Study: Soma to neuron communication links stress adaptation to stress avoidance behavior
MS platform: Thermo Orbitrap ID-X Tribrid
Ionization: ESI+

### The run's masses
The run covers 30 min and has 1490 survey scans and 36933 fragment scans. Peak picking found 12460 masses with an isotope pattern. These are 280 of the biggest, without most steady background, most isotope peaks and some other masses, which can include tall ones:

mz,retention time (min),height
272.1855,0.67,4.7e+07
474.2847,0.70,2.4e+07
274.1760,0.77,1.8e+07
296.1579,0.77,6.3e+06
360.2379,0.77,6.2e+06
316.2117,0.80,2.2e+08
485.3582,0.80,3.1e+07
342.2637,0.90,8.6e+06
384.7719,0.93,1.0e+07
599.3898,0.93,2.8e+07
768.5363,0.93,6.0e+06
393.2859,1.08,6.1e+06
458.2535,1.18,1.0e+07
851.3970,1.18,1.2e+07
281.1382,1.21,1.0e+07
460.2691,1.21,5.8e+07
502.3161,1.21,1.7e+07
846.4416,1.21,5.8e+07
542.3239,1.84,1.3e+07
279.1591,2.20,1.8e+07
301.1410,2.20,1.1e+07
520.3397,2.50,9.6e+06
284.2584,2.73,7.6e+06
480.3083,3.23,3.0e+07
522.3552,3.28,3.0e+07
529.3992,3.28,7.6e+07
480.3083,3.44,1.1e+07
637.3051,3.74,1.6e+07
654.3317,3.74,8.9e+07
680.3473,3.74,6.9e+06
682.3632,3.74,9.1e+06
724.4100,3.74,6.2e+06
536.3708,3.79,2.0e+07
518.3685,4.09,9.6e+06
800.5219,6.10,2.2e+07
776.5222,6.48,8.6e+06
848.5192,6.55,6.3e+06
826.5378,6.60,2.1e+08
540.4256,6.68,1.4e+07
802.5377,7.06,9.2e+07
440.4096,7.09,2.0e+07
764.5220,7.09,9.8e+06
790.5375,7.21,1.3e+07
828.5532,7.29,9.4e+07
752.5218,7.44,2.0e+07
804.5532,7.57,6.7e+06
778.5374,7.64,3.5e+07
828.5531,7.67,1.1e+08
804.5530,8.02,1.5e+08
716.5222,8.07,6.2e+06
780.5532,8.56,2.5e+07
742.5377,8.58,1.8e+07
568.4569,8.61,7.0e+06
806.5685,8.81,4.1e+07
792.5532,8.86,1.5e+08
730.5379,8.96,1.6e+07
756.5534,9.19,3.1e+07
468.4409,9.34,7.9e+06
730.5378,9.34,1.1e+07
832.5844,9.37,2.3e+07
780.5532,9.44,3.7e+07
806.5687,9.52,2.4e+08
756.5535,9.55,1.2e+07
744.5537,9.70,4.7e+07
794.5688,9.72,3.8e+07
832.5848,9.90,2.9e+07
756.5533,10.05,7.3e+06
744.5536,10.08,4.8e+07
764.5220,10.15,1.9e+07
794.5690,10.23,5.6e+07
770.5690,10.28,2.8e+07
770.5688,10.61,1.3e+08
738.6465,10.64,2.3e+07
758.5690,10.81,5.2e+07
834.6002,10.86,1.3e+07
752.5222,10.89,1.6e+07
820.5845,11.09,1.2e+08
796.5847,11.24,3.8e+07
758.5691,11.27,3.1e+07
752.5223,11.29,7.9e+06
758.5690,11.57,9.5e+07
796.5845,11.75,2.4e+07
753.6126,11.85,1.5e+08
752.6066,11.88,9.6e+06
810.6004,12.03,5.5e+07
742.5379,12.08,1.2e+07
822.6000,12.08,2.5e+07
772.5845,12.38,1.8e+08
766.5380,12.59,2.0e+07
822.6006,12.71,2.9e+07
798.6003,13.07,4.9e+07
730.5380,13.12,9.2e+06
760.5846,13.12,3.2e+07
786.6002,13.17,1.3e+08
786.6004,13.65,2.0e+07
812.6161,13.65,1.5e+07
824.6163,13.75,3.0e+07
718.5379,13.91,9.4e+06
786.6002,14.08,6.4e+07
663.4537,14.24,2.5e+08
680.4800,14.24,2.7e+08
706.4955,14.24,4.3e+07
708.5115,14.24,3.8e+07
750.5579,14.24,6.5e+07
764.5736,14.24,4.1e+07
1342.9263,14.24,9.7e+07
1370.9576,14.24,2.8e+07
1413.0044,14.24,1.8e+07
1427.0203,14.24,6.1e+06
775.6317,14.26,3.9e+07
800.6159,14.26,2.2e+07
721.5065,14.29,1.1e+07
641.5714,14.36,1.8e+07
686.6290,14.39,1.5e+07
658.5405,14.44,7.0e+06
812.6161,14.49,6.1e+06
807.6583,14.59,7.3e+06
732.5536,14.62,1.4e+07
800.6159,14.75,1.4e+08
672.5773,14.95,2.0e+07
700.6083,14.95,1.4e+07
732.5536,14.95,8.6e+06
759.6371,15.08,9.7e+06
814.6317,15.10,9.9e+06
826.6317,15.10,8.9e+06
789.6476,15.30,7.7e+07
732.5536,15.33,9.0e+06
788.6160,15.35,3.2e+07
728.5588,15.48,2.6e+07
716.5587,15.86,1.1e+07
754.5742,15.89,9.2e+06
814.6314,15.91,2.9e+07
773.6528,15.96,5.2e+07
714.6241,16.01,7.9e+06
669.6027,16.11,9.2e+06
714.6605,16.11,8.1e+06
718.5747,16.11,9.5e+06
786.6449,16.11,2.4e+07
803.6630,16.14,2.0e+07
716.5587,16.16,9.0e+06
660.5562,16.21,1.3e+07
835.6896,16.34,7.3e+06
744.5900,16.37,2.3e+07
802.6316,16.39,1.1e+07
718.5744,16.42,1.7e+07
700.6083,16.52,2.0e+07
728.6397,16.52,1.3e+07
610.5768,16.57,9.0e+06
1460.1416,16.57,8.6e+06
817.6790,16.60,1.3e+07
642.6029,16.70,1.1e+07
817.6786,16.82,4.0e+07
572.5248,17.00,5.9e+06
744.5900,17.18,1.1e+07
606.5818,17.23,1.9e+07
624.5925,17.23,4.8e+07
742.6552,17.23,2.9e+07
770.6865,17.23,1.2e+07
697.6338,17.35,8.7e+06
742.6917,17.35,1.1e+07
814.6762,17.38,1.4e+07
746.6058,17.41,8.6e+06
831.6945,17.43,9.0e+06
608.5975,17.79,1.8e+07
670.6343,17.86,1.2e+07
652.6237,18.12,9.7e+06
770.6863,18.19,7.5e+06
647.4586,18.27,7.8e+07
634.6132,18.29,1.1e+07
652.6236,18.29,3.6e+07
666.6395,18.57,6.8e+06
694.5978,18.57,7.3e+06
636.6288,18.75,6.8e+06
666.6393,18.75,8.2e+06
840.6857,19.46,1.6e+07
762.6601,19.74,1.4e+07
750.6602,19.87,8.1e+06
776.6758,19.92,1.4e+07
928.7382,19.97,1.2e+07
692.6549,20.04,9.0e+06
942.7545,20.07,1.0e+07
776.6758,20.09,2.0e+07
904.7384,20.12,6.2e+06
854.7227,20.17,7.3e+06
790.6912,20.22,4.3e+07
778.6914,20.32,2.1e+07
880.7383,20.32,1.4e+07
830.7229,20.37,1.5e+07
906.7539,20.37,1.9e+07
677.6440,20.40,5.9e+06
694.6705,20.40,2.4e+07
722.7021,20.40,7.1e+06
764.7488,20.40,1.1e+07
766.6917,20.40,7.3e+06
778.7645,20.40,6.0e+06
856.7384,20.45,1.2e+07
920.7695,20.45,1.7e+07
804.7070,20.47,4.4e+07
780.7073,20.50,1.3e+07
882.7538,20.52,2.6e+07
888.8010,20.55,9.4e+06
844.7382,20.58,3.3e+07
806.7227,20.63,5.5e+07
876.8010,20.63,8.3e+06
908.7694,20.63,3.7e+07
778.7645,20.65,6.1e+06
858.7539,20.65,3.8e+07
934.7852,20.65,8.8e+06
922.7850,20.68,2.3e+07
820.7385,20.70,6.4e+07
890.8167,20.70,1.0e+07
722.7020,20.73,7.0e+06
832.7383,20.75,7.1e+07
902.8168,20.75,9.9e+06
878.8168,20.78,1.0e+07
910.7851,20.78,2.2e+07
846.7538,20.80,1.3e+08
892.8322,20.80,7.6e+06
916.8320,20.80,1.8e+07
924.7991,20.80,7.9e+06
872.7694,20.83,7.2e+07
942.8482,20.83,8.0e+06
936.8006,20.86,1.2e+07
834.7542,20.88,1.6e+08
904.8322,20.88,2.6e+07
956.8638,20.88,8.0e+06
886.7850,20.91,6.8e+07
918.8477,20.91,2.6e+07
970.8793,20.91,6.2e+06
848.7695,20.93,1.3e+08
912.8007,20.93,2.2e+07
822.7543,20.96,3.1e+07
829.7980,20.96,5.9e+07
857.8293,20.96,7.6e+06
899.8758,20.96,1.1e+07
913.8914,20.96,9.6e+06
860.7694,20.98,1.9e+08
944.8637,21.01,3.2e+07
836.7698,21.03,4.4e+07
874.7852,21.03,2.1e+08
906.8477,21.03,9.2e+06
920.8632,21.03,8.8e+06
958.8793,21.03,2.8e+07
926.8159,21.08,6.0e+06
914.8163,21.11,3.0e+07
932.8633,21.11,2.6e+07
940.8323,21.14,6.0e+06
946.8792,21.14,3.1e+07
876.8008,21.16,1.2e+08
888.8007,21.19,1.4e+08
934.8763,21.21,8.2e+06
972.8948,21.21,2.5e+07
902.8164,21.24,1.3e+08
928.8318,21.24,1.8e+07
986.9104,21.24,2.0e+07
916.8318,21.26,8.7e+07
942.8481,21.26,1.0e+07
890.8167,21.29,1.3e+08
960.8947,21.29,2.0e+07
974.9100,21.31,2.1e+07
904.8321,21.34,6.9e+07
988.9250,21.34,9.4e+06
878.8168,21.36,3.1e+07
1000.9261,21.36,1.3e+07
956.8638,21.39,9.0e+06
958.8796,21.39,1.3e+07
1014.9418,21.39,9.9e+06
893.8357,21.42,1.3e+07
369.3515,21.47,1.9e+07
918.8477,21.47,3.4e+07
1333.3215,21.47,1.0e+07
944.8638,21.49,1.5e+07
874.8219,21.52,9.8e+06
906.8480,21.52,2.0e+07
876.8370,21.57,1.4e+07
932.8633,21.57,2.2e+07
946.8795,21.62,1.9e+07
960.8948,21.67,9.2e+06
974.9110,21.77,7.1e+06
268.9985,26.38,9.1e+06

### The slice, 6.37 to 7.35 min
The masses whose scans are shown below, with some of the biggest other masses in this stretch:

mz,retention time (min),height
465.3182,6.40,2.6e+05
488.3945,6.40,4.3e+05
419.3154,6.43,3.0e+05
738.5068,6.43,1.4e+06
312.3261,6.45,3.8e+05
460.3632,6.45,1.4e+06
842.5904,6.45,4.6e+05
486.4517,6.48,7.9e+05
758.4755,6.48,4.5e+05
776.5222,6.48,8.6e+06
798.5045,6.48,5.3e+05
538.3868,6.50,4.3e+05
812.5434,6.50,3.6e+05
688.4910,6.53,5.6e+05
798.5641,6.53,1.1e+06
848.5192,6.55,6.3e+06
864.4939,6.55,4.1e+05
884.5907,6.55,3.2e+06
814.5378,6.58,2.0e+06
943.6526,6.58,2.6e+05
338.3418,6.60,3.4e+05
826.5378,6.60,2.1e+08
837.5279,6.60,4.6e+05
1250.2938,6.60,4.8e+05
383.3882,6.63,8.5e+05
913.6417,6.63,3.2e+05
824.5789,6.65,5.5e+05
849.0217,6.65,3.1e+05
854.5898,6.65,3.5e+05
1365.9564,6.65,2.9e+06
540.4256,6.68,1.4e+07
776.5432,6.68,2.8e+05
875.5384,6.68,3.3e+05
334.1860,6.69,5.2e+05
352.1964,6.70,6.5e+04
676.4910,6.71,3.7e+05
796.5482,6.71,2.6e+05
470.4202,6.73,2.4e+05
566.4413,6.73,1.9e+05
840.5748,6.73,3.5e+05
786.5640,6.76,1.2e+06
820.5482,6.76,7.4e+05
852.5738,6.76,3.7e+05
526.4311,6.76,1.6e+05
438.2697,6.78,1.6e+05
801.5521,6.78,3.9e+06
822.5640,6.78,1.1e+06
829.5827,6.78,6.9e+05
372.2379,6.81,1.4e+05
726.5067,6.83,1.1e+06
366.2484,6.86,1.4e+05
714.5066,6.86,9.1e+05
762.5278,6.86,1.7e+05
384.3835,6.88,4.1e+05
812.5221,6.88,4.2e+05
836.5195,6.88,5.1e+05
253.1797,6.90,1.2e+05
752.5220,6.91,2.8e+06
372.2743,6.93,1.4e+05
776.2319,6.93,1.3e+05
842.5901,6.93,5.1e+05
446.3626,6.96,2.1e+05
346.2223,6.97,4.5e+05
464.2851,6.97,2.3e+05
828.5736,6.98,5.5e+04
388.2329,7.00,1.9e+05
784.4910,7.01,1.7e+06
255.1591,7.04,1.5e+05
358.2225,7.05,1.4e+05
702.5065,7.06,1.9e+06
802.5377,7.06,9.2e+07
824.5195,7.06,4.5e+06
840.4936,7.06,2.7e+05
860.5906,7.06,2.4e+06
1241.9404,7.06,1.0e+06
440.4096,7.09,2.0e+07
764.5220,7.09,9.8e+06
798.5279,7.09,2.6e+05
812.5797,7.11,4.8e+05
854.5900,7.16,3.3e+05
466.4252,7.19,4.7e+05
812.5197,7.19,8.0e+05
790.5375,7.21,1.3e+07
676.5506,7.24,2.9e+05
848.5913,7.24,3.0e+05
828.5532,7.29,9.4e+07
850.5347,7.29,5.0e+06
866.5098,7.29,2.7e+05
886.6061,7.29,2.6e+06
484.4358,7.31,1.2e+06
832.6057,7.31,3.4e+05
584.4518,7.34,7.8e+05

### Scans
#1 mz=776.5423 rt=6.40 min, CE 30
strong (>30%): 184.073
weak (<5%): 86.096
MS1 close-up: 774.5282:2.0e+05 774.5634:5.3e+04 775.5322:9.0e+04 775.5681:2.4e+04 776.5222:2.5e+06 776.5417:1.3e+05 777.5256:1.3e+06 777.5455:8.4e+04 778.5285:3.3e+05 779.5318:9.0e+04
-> Tentatively the lipid PS 35:1 (C41H78NO10P, [M+H]+). Estimated probability 0.68. The spectrum may be mixed.
Peak assignments: 184.073 C5H15NO4P+

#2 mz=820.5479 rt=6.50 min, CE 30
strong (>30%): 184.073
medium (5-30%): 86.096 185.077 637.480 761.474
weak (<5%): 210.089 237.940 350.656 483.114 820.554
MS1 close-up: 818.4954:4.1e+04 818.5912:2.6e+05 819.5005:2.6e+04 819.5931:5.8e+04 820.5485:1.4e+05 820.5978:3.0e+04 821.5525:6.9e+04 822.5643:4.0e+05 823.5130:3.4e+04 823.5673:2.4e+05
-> Likely the lipid PC 38:7;O (C46H78NO9P, [M+H]+). Estimated probability 0.86.
Peak assignments: 86.096 C5H12N+; 184.073 C5H15NO4P+; 637.480 C34H70O8P+ (loss of C12H9NO); 761.474 C43H70O9P+ (loss of C3H9N); 820.554 precursor

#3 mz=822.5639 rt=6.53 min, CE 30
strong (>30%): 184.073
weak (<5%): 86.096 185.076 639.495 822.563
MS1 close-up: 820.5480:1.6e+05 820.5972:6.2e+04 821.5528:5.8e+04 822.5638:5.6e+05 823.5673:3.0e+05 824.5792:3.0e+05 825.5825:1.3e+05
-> Likely formula C46H80NO9P ([M+H]+, ion C46H81NO9P+). Estimated probability 0.89. Likely class: Glycerophospholipids.
Peak assignments: 184.073 C5H15NO4P+; 822.563 precursor

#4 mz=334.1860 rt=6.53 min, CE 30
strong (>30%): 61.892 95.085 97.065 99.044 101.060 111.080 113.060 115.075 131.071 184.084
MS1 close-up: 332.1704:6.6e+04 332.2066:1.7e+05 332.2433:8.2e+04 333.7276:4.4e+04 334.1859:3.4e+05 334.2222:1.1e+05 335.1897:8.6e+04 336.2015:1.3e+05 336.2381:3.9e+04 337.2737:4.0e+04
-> Likely formula C15H24O7 ([M+NH4]+, ion C15H28NO7+). Estimated probability 0.78.
Peak assignments: 95.085 C7H11+; 97.065 C6H9O+; 99.044 C5H7O2+; 101.060 C5H9O2+; 111.080 C7H11O+; 113.060 C6H9O2+; 115.075 C6H11O2+; 131.071 C6H11O3+

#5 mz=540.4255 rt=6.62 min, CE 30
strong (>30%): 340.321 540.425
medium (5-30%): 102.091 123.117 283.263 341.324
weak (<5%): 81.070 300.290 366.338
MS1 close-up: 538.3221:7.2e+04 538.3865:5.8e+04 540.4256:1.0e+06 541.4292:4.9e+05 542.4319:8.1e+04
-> Ion formula C31H58NO6+; adduct and structure open. Estimated probability 0.96. Likely class: Fatty Acyls.
Peak assignments: 102.091 C5H12NO+; 123.117 C9H15+; 283.263 C18H35O2+; 340.321 C21H42NO2+; 540.425 precursor

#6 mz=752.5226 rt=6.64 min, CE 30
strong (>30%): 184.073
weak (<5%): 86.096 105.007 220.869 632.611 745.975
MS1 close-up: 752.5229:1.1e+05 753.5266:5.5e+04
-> Level 3: PC 34:5 | C42H74NO8P | [M+H]+.
Peak assignments: 184.073 C5H15NO4P+

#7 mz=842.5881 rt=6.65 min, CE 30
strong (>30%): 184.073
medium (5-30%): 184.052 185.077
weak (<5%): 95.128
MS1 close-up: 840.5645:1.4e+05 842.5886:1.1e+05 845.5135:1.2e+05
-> Ion formula C46H85NO10P+; adduct and structure open. Estimated probability 0.96.
Peak assignments: 184.073 C5H15NO4P+

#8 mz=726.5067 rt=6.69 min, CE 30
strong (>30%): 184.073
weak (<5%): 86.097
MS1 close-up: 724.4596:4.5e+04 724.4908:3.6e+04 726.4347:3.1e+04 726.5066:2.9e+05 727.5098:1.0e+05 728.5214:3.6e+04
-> PC 32:4, C40H72NO8P, [M+H]+; phosphatidylcholine by its class-specific fragments. Sum composition; the individual chains are not resolved.
Peak assignments: 184.073 C5H15NO4P+

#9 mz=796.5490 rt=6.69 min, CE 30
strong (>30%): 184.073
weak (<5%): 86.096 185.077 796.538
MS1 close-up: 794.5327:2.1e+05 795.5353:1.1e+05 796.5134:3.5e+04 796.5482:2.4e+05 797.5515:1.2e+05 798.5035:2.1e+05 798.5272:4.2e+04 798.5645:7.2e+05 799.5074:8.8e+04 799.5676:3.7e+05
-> Likely formula C44H78NO9P ([M+H]+, ion C44H79NO9P+). Estimated probability 0.96. Likely class: Glycerophospholipids.
Peak assignments: 184.073 C5H15NO4P+; 796.538 precursor

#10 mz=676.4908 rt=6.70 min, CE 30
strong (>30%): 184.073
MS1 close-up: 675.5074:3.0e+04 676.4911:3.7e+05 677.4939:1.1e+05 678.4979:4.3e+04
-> Fragments are those of a phosphatidylcholine. Mass fits PC 28:1, C36H70NO8P, as [M+H]+.
Peak assignments: 184.073 C5H15NO4P+

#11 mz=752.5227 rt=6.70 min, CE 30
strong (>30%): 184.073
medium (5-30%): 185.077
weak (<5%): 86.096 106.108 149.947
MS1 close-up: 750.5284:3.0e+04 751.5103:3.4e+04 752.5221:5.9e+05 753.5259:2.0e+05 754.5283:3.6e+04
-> Fragments are those of a phosphatidylcholine. Mass fits PC 34:5, C42H74NO8P, as [M+H]+. Sum composition; the individual chains are not resolved.
Peak assignments: 184.073 C5H15NO4P+

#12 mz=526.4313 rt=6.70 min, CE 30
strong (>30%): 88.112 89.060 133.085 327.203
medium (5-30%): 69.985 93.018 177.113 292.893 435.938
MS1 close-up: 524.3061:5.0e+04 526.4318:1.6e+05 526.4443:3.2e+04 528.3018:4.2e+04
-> Ion formula C27H60NO8+; adduct and structure open. Estimated probability 0.94. Likely class: Organooxygen compounds.
Peak assignments: 93.018 C2H5O4+

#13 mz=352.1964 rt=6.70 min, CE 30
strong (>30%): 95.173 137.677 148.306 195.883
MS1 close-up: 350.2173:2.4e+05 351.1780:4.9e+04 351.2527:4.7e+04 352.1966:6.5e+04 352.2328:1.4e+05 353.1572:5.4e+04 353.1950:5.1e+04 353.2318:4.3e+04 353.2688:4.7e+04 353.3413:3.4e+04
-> Ion formula probably C15H30NO8+. This ion alone may not settle the call. Some main peaks are unassigned, so the spectrum may be mixed. The spectrum may be mixed.

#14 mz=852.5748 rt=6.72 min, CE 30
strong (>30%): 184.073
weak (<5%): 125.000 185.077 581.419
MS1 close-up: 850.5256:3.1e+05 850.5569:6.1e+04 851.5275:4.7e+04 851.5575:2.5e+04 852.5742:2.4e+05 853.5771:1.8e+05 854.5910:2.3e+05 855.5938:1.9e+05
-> Ion formula C47H83NO10P+; adduct and structure open. Estimated probability 0.93. Likely class: Glycerophospholipids.
Peak assignments: 184.073 C5H15NO4P+

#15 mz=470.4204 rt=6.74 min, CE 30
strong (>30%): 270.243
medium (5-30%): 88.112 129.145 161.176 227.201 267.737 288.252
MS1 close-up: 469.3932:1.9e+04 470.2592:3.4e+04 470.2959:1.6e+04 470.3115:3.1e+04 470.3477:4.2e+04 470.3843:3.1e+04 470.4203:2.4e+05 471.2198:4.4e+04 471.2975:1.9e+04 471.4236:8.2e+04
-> Likely formula C28H55NO4 ([M+H]+, ion C28H56NO4+). Estimated probability 0.98. Likely class: Fatty Acyls.
Possible structures for C28H55NO4 [M+H]+ (probability): 2-[dodecanoyl(2-hydroxyethyl)amino]ethyl dodecanoate, CCCCCCCCCCCC(=O)OCCN(CCO)C(=O)CCCCCCCCCCC, p=43%; 2-(2-dodecanoyloxyethylamino)ethyl dodecanoate, CCCCCCCCCCCC(=O)OCCNCCOC(=O)CCCCCCCCCCC, p=8%; none of these, p=49%
Peak assignments: 88.112 C5H14N+; 227.201 C14H27O2+; 270.243 C16H32NO2+; 288.252 C16H34NO3+ (loss of C12H22O)

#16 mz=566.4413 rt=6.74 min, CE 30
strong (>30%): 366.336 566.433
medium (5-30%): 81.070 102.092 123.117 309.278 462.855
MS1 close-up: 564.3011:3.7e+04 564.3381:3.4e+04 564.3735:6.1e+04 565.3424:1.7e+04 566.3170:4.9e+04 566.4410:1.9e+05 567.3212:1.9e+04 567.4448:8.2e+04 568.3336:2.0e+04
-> Ion formula probably C33H60NO6+. Estimated probability 0.83.
Peak assignments: 81.070 C6H9+; 102.092 C5H12NO+; 123.117 C9H15+; 309.278 C20H37O2+; 366.336 C23H44NO2+

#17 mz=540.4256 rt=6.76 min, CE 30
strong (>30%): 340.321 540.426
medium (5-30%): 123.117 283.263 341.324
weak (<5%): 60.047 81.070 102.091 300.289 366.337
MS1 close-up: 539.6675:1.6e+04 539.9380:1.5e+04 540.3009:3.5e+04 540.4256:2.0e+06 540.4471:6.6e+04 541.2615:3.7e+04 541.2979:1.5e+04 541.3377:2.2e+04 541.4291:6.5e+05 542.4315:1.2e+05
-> Ion formula C31H58NO6+; adduct and structure open. Estimated probability 0.96. Likely class: Fatty Acyls.
Peak assignments: 102.091 C5H12NO+; 123.117 C9H15+; 283.263 C18H35O2+; 340.321 C21H42NO2+; 366.337 C23H44NO2+ (loss of C8H14O4); 540.426 precursor

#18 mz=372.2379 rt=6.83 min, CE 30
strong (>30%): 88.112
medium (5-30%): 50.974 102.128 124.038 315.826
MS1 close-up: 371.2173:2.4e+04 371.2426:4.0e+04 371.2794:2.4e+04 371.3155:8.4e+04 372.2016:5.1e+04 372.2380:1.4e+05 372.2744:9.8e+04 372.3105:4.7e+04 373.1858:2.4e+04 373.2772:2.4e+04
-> Low-mass fragments fit 102.128 C6H16N+, 88.112 C5H14N+. No confident formula. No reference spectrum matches. The spectrum may be mixed.

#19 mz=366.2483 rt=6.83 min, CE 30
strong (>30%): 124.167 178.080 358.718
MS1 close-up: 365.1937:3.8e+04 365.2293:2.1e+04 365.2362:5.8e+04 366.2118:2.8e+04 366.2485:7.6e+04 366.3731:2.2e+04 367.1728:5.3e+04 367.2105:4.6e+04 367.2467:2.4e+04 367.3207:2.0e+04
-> Ion formula probably C17H36NO7+. This ion alone may not settle the call. Some main peaks are unassigned, so the spectrum may be mixed.

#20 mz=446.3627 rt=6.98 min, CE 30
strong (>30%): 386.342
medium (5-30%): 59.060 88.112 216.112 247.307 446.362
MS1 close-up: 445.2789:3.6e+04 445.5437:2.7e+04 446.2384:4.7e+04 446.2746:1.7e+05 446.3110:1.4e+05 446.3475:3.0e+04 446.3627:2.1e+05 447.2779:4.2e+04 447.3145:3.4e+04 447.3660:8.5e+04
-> Ion formula probably C28H48NO3+. Estimated probability 0.76. The spectrum may be mixed.
Peak assignments: 88.112 C5H14N+; 386.342 C26H44NO+ (loss of C2H4O2); 446.362 precursor

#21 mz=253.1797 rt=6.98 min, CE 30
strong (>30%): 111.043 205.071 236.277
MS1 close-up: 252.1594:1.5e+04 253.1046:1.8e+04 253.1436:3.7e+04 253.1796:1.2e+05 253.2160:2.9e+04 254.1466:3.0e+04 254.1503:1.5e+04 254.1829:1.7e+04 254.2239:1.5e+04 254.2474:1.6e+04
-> Ion formula probably C15H25O3+. Some main peaks are unassigned, so the spectrum may be mixed.

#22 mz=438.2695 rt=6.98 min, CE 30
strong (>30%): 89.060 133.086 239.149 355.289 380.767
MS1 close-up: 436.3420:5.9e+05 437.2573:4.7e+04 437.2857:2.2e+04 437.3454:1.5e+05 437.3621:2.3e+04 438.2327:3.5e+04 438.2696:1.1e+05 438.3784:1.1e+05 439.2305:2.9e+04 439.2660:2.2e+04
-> Ion formula probably C20H40NO9+. This spectrum alone may not be enough to confirm it. Estimated probability 0.80. The spectrum may be mixed.
Peak assignments: 89.060 C4H9O2+; 133.086 C6H13O3+; 239.149 C10H23O6+ (loss of C10H17NO3)

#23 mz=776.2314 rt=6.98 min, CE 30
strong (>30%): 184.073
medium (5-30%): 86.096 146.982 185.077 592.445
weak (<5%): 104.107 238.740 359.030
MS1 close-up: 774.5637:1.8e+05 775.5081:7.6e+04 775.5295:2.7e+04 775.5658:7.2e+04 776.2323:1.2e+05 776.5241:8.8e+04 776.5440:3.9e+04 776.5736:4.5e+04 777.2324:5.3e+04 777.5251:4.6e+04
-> Likely siloxane background ion. A better scan would help confirm this. Estimated probability 0.93. The spectrum may be mixed.

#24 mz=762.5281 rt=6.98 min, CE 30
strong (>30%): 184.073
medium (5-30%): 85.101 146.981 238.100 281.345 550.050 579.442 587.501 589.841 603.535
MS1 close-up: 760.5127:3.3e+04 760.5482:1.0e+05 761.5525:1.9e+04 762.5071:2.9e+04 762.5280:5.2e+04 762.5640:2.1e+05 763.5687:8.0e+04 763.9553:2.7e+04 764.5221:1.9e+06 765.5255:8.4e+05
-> Likely the lipid PS 34:1 (C40H76NO10P, [M+H]+). Estimated probability 0.84. The spectrum may be mixed.
Peak assignments: 85.101 C6H13+; 184.073 C5H15NO4P+; 603.535 C39H71O4+ (loss of CH6NO6P)

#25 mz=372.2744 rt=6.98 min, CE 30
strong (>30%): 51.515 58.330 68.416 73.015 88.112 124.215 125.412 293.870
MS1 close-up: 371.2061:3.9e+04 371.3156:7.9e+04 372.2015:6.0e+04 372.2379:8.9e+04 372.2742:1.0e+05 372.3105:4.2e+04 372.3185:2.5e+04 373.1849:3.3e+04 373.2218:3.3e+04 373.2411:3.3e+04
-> Ion formula C20H38NO5+; adduct and structure open. A better scan would help confirm this. Some main peaks are unassigned, so the spectrum may be mixed. The spectrum may be mixed.

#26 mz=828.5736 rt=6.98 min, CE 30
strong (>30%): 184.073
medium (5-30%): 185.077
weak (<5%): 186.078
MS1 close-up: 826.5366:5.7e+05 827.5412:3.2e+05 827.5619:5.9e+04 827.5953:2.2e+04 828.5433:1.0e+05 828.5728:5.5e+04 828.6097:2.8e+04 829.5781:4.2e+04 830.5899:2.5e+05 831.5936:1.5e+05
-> Ion formula probably C45H83NO10P+. Estimated probability 0.53. The spectrum may be mixed.
Peak assignments: 184.073 C5H15NO4P+

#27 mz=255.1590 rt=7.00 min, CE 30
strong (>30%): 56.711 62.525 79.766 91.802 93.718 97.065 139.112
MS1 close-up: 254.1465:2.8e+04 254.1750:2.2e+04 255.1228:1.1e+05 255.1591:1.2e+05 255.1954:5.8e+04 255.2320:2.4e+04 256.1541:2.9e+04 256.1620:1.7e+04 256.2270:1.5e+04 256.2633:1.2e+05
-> Ion formula probably C14H23O4+. A better scan would help confirm this. Some main peaks are unassigned, so the spectrum may be mixed. The spectrum may be mixed.

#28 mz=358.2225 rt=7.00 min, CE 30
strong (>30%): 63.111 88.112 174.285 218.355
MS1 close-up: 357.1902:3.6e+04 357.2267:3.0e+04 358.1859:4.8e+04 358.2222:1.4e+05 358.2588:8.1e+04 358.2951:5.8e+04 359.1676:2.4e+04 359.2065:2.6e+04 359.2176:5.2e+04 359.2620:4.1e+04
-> Ion formula probably C18H32NO6+. A better scan would help confirm this. Some main peaks are unassigned, so the spectrum may be mixed. The spectrum may be mixed.

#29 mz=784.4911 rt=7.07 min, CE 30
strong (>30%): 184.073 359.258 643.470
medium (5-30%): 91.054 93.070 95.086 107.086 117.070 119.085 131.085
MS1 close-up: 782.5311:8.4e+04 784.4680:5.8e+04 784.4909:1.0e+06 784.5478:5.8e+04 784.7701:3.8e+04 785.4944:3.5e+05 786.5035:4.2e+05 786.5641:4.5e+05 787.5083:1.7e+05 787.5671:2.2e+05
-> Ion formula C45H71NO8P+; adduct and structure open. Estimated probability 0.99. Likely class: Glycerophospholipids.
Peak assignments: 91.054 C7H7+; 93.070 C7H9+; 95.086 C7H11+; 107.086 C8H11+; 117.070 C9H9+; 119.085 C9H11+; 131.085 C10H11+; 184.073 C5H15NO4P+; 359.258 C23H35O3+; 643.470 C43H63O4+ (loss of C2H8NO4P)

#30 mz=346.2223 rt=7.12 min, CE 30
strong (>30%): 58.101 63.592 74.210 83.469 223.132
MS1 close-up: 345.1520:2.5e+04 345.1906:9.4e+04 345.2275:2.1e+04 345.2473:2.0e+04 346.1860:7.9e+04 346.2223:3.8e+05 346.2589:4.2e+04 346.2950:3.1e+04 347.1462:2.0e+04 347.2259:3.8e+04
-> Ion formula probably C17H32NO6+. A better scan would help confirm this. Some main peaks are unassigned, so the spectrum may be mixed.

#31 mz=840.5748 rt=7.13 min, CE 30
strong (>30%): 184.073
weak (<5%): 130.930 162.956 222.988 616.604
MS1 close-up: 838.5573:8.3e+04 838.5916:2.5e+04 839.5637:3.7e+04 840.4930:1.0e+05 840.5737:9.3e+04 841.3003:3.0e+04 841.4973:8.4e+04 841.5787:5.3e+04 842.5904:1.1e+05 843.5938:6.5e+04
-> Ion formula probably C46H83NO10P+. Estimated probability 0.81. The spectrum may be mixed.
Peak assignments: 184.073 C5H15NO4P+

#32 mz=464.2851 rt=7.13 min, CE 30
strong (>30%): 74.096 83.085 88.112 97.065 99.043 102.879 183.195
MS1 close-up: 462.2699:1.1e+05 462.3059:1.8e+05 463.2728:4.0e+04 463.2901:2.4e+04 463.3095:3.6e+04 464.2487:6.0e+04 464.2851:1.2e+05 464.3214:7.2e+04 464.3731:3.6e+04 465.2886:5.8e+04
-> Ion formula probably C22H42NO9+. This ion alone may not settle the call. Estimated probability 0.63. The spectrum may be mixed.
Peak assignments: 74.096 C4H12N+; 83.085 C6H11+; 88.112 C5H14N+; 97.065 C6H9O+; 99.043 C5H7O2+

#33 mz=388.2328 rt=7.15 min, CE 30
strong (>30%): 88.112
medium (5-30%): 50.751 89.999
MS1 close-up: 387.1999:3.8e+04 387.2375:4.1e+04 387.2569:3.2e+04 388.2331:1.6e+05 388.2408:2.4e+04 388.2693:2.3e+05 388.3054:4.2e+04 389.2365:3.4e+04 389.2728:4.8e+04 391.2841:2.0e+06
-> Ion formula probably C19H34NO7+. This ion alone may not settle the call. Estimated probability 0.69. The spectrum may be mixed.
Peak assignments: 88.112 C5H14N+

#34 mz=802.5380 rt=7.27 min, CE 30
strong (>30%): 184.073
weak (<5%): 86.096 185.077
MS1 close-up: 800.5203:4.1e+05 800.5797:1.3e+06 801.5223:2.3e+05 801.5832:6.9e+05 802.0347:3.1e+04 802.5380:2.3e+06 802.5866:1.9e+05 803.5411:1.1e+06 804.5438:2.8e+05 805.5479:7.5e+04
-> Ion formula C46H77NO8P+; adduct and structure open. Estimated probability 0.95. Likely class: Glycerophospholipids.
Peak assignments: 184.073 C5H15NO4P+

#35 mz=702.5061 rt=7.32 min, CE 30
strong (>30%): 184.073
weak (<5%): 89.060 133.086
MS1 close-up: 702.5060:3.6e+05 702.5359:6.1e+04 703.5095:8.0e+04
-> [M+H]+ of PC 30:2, C38H72NO8P (rule-based lipid annotation).
Peak assignments: 184.073 C5H15NO4P+

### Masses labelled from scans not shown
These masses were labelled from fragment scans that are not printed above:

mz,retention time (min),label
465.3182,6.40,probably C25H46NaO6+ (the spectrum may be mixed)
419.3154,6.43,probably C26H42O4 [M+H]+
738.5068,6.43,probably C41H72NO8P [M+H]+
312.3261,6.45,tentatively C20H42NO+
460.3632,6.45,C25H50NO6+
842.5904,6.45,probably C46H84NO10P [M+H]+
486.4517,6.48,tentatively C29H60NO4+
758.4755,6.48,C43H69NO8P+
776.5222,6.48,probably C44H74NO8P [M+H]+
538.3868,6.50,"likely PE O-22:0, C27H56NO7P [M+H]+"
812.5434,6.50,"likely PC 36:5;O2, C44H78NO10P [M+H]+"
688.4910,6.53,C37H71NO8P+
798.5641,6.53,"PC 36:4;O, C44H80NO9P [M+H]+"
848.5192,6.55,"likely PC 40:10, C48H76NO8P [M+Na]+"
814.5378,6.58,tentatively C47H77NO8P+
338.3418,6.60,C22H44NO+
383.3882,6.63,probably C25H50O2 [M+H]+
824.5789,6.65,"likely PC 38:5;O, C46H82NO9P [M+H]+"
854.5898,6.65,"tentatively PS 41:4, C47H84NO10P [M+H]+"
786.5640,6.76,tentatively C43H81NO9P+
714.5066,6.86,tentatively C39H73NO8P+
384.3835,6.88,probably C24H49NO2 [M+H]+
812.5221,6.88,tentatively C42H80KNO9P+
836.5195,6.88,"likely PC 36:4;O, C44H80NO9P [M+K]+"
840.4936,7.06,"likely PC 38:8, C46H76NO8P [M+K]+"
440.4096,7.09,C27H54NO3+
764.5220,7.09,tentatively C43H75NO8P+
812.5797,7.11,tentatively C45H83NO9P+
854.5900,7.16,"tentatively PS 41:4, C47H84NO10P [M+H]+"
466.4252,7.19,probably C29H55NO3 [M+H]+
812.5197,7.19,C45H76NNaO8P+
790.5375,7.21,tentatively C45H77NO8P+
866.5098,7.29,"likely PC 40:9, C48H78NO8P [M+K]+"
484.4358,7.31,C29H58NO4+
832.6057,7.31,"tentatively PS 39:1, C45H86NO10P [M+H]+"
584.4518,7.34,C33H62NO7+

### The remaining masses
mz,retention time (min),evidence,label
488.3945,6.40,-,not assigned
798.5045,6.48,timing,probably [M+Na]+ of the molecule that gives 776.5222 (C44H74NO8P)
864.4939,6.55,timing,probably [M+K]+ of the molecule that gives 848.5192 (likely PC 40:10)
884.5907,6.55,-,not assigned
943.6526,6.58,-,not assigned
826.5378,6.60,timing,probably [M+H]+ of the molecule that gives 848.5192 (likely PC 40:10)
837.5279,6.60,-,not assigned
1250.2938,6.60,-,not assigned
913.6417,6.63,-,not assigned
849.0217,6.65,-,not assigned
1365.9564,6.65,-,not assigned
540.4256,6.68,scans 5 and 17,C31H58NO6+
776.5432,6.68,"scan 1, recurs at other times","tentatively PS 35:1, C41H78NO10P [M+H]+ (the spectrum may be mixed) (perhaps background, or a peak's tail)"
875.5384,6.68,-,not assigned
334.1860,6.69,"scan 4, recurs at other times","probably C15H24O7 [M+NH4]+ (perhaps background, or a peak's tail)"
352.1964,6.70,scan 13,tentatively C15H30NO8+ (the spectrum may be mixed)
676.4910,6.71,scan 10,"PC 28:1, C36H70NO8P [M+H]+"
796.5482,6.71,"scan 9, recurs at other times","probably C44H78NO9P [M+H]+ (perhaps background, or a peak's tail)"
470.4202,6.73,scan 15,probably C28H55NO4 [M+H]+
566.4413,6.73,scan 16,tentatively C33H60NO6+
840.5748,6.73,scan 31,tentatively C46H83NO10P+ (the spectrum may be mixed)
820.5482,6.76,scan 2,"likely PC 38:7;O, C46H78NO9P [M+H]+"
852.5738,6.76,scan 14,C47H83NO10P+
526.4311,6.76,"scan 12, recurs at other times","C27H60NO8+ (perhaps background, or a peak's tail)"
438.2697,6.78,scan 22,tentatively C20H40NO9+ (the spectrum may be mixed)
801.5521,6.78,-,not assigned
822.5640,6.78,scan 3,probably C46H80NO9P [M+H]+
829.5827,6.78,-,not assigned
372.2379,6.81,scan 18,not assigned
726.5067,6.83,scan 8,"PC 32:4, C40H72NO8P [M+H]+"
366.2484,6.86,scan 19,tentatively C17H36NO7+ (the spectrum may be mixed)
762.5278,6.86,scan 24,"likely PS 34:1, C40H76NO10P [M+H]+ (the spectrum may be mixed)"
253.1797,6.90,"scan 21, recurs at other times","tentatively C15H25O3+ (the spectrum may be mixed) (perhaps background, or a peak's tail)"
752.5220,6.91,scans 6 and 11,"PC 34:5, C42H74NO8P [M+H]+"
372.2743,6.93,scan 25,probably C20H38NO5+ (the spectrum may be mixed)
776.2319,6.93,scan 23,probably a siloxane background ion
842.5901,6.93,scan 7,C46H85NO10P+
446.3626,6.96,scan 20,tentatively C28H48NO3+ (the spectrum may be mixed)
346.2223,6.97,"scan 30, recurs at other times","tentatively C17H32NO6+ (the spectrum may be mixed) (perhaps background, or a peak's tail)"
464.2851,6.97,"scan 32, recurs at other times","tentatively C22H42NO9+ (the spectrum may be mixed) (perhaps background, or a peak's tail)"
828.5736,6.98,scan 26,tentatively C45H83NO10P+ (the spectrum may be mixed)
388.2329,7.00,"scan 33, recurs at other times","tentatively C19H34NO7+ (the spectrum may be mixed) (perhaps background, or a peak's tail)"
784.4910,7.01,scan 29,C45H71NO8P+
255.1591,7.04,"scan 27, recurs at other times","tentatively C14H23O4+ (the spectrum may be mixed) (perhaps background, or a peak's tail)"
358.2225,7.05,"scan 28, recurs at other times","tentatively C18H32NO6+ (the spectrum may be mixed) (perhaps background, or a peak's tail)"
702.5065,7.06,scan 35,"PC 30:2, C38H72NO8P [M+H]+"
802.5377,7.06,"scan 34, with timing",probably [M+H]+ of the molecule that gives 840.4936 (likely PC 38:8)
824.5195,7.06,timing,probably [M+Na]+ of the molecule that gives 840.4936 (likely PC 38:8)
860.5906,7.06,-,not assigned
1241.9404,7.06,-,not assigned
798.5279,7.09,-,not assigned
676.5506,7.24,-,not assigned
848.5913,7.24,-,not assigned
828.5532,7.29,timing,probably [M+H]+ of the molecule that gives 866.5098 (likely PC 40:9)
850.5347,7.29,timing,probably [M+Na]+ of the molecule that gives 866.5098 (likely PC 40:9)
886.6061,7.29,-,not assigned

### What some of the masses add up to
- At 6.48 min, 2 masses probably come from one molecule, C44H74NO8P: 776.5222 [M+H]+ and 798.5045 [M+Na]+.
- At 6.55 min, 3 masses probably come from one molecule, likely PC 40:10 (C48H76NO8P): 848.5192 [M+Na]+, 826.5378 [M+H]+ and 864.4939 [M+K]+.
- At 7.06 min, 3 masses probably come from one molecule, likely PC 38:8 (C46H76NO8P): 840.4936 [M+K]+, 802.5377 [M+H]+ and 824.5195 [M+Na]+.
- At 7.29 min, 3 masses probably come from one molecule, likely PC 40:9 (C48H78NO8P): 866.5098 [M+K]+, 828.5532 [M+H]+ and 850.5347 [M+Na]+.